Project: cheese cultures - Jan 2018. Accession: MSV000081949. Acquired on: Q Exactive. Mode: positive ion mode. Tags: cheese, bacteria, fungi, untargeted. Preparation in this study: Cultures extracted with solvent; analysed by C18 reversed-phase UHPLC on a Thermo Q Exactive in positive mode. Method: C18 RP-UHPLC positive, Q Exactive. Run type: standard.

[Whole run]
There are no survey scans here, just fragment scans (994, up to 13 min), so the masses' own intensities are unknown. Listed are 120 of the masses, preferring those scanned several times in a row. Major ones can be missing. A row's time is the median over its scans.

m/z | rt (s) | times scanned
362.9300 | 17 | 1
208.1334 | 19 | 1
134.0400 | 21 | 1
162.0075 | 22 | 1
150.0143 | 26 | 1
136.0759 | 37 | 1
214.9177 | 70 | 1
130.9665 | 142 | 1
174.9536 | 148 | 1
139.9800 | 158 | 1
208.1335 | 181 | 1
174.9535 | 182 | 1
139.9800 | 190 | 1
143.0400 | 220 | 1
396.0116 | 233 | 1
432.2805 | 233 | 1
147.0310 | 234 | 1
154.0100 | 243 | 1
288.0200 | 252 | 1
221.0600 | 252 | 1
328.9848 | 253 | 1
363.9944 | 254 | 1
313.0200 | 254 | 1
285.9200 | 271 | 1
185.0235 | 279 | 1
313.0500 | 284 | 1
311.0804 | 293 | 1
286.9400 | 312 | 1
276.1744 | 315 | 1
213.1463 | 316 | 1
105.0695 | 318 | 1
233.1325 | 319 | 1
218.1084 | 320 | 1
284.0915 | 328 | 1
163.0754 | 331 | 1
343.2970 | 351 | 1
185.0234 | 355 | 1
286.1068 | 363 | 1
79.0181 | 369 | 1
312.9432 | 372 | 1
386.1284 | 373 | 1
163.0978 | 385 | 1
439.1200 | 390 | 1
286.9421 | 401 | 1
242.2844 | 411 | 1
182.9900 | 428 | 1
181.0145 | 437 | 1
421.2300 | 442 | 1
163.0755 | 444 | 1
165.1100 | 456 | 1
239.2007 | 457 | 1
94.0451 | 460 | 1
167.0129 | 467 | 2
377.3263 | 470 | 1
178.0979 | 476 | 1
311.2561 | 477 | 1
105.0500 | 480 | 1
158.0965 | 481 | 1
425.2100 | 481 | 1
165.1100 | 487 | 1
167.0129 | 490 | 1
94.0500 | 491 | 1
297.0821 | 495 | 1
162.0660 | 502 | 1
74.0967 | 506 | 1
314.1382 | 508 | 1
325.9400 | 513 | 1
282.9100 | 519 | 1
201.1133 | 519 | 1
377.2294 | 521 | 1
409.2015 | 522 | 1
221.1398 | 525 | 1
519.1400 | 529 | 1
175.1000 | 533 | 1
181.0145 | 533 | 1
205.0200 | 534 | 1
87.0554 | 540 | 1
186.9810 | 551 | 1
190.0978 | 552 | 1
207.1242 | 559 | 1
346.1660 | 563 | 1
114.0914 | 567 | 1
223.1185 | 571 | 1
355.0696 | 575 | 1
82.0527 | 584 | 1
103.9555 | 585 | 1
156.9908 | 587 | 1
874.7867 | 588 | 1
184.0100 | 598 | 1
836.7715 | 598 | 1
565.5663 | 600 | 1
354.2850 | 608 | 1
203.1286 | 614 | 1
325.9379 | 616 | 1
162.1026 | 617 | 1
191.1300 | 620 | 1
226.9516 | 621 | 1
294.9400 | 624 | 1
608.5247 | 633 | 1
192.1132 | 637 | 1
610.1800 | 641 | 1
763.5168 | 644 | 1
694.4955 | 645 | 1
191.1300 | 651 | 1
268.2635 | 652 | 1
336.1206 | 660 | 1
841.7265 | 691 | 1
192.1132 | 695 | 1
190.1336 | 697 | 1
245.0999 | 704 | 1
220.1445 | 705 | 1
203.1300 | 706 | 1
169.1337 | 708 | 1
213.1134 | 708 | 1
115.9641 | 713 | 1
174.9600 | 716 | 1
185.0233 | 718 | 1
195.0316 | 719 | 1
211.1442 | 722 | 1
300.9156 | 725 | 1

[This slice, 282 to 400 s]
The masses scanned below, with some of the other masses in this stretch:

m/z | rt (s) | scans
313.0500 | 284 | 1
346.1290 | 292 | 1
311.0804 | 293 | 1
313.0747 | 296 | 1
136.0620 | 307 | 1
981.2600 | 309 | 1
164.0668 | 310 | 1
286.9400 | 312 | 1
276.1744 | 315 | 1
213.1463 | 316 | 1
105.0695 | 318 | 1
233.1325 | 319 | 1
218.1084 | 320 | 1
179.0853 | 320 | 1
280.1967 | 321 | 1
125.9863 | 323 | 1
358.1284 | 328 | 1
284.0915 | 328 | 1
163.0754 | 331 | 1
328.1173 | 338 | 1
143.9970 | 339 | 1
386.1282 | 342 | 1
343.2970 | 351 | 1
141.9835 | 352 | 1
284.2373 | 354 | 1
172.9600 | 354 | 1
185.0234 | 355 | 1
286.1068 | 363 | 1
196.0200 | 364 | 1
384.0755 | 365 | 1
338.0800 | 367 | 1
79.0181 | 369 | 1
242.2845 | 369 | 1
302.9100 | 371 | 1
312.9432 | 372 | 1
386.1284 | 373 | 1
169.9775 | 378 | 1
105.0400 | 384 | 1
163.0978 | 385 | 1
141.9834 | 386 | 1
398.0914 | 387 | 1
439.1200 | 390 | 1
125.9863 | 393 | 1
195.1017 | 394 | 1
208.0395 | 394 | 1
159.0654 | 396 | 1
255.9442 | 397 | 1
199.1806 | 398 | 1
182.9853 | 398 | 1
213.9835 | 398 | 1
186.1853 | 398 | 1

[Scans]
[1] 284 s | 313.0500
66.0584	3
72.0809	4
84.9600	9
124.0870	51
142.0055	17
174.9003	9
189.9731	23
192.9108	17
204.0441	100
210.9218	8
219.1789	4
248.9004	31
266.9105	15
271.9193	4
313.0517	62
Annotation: Tentative composition C12H14ClN4O2S+.
Assigned peaks: 313.0517: C12H14ClN4O2S+ precursor; 204.0441: C11H9ClN2+•; 189.9731: C6H5ClNO2S+; 142.0055: C6H5ClNO+; 124.0870: C6H10N3+

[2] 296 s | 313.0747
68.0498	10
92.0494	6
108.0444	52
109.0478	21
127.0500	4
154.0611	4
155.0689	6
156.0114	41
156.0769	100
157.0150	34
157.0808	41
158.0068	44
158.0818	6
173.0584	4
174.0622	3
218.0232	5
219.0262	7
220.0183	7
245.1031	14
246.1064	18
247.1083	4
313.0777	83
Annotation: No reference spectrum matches. No confident formula. Low-mass fragments fit 92.0494 C6H6N+, 68.0498 C4H6N+.

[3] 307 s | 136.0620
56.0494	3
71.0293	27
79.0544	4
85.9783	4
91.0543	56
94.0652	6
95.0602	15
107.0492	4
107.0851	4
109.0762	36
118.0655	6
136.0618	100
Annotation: Tentative composition C5H6N5+.

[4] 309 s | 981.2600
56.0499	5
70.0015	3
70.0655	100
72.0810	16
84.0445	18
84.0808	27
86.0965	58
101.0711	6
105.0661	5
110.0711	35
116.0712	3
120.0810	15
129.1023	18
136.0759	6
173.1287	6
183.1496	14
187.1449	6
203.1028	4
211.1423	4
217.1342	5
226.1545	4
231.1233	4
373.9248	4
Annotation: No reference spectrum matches. No confident formula. Low-mass fragments fit 136.0759 C8H10NO+, 120.0810 C8H10N+, 110.0711 C5H8N3+, 101.0711 C4H9N2O+, 86.0965 C5H12N+, 84.0808 C5H10N+, 84.0445 C4H6NO+, 72.0810 C4H10N+, 70.0655 C4H8N+.

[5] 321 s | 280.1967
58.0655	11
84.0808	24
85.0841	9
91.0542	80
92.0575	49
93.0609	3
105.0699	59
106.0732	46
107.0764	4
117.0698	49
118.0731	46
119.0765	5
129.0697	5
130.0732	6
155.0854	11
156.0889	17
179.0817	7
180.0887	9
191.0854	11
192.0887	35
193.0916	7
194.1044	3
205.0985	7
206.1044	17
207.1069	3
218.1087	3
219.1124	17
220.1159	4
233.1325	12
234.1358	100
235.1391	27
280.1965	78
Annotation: Tentative composition C20H24N+. The selected precursor is its M+2 isotope peak.

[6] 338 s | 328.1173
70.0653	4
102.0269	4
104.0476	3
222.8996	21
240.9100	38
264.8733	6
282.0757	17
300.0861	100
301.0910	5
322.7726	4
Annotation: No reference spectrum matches. No confident formula. Precursor loses C2H4 to 300.0861, C2H6O to 282.0757.

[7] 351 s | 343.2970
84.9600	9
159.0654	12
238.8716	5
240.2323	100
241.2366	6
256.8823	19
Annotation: Tentative composition C19H39N2O3+. This scan alone may not settle the call.
Assigned peaks: 240.2323: C15H30NO+

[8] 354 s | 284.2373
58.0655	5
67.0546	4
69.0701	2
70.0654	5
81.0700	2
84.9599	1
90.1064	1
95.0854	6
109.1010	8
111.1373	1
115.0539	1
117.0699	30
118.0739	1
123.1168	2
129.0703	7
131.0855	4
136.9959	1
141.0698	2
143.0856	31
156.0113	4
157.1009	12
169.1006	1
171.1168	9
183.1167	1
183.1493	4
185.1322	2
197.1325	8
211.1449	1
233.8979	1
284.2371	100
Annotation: Likely formula C20H29N ([M+H]+, ion C20H30N+).
Structure candidates for C20H29N [M+H]+, most likely first: CN(C)CCC=C1c2ccccc2CCC2CCCCC12, p=0.28; none of these, p=0.72
Assigned peaks: 284.2371: C20H30N+ precursor; 197.1325: C15H17+ loss of C5H13N; 185.1322: C14H17+ loss of C6H13N; 183.1167: C14H15+; 171.1168: C13H15+; 157.1009: C12H13+; 143.0856: C11H11+; 141.0698: C11H9+; 131.0855: C10H11+; 129.0703: C10H9+; 123.1168: C9H15+; 117.0699: C9H9+; 109.1010: C8H13+; 95.0854: C7H11+; 81.0700: C6H9+; 70.0654: C4H8N+; 69.0701: C5H9+; 67.0546: C5H7+; 58.0655: C3H8N+

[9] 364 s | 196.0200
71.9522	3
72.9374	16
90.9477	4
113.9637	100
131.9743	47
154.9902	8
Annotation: Reads as inorganic or metal-containing ion.

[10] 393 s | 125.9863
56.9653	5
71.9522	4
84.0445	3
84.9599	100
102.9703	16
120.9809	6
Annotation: Likely calcium adduct ion: CaC3H4NO2+.

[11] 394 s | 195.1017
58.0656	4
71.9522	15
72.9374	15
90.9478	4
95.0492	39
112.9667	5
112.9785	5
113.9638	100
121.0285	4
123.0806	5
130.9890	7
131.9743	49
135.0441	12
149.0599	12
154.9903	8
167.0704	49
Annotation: Likely formula C11H14O3 ([M+H]+, ion C11H15O3+). Some main peaks are unassigned, so the spectrum may be mixed.

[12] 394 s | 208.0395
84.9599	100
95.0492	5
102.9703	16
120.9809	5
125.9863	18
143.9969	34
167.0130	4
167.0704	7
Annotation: Reads as inorganic or metal-containing ion.

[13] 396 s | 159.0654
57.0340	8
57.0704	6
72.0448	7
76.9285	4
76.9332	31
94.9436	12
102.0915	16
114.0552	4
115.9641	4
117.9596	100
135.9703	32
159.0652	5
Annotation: Reads as inorganic or metal-containing ion.

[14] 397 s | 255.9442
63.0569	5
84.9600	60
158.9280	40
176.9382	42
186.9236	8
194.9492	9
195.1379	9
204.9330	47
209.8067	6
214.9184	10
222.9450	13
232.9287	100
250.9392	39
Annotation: Reads as inorganic or metal-containing ion.

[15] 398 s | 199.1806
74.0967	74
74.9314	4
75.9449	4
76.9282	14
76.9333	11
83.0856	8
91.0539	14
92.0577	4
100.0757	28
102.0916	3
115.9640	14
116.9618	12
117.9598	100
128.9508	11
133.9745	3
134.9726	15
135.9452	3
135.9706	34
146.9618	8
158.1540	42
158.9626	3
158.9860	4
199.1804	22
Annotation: Tentative composition C11H23N2O+. Some main peaks are unassigned, so the spectrum may be mixed.

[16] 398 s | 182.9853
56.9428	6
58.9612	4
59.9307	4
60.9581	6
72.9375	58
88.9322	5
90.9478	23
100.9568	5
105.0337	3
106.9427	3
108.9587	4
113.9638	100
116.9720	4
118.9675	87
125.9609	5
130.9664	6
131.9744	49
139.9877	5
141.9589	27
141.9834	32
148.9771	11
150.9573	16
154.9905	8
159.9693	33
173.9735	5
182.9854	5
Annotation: Reads as inorganic or metal-containing ion.

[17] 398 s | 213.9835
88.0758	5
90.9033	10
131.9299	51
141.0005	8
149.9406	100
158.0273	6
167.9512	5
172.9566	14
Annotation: Reads as inorganic or metal-containing ion.

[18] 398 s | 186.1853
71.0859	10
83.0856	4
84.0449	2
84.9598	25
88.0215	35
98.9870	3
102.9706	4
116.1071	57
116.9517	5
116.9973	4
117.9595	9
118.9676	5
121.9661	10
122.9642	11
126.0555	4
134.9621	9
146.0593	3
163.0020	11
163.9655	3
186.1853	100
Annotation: Likely formula C11H23NO ([M+H]+, ion C11H24NO+).

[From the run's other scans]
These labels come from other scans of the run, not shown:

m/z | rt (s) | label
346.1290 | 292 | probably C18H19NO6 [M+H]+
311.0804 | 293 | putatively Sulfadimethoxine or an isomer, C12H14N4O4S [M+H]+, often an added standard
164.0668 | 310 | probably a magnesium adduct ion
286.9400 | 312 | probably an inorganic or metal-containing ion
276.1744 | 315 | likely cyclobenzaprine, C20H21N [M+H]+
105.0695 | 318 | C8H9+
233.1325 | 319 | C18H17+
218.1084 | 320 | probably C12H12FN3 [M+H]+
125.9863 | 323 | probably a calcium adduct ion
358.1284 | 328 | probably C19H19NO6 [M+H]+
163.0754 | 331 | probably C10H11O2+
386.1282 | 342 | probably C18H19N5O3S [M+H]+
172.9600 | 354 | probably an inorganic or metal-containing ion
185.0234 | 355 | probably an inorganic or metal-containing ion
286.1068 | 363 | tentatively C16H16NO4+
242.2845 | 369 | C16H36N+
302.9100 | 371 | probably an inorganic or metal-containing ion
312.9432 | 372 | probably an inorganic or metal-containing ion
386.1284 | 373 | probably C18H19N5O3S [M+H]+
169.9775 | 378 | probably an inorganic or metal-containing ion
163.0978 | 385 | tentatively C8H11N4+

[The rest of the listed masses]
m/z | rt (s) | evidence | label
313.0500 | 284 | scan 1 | tentatively C12H14ClN4O2S+
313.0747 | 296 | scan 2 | unknown
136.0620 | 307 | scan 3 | tentatively C5H6N5+
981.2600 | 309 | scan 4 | unknown
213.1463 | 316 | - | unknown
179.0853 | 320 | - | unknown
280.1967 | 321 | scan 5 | perhaps an isotope peak of C20H24N+
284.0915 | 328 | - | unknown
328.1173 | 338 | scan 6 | unknown
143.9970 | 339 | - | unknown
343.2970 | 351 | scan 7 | tentatively C19H39N2O3+
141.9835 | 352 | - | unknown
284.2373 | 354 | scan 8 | probably C20H29N [M+H]+
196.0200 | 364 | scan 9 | probably an inorganic or metal-containing ion
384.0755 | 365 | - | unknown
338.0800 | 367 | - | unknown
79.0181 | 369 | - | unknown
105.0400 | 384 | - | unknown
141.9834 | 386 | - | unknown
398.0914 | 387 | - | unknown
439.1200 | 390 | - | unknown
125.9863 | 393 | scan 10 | probably a calcium adduct ion
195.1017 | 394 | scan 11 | probably C11H14O3 [M+H]+ (the spectrum may be mixed)
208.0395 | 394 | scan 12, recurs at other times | probably an inorganic or metal-containing ion (perhaps background, or a peak's tail)
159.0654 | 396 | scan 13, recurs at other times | probably an inorganic or metal-containing ion (perhaps background, or a peak's tail)
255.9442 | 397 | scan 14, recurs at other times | probably an inorganic or metal-containing ion (perhaps background, or a peak's tail)
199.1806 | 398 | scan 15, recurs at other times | tentatively C11H23N2O+ (the spectrum may be mixed) (perhaps background, or a peak's tail)
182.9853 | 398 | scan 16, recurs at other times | probably an inorganic or metal-containing ion (perhaps background, or a peak's tail)
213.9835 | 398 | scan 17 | probably an inorganic or metal-containing ion
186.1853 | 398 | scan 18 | probably C11H23NO [M+H]+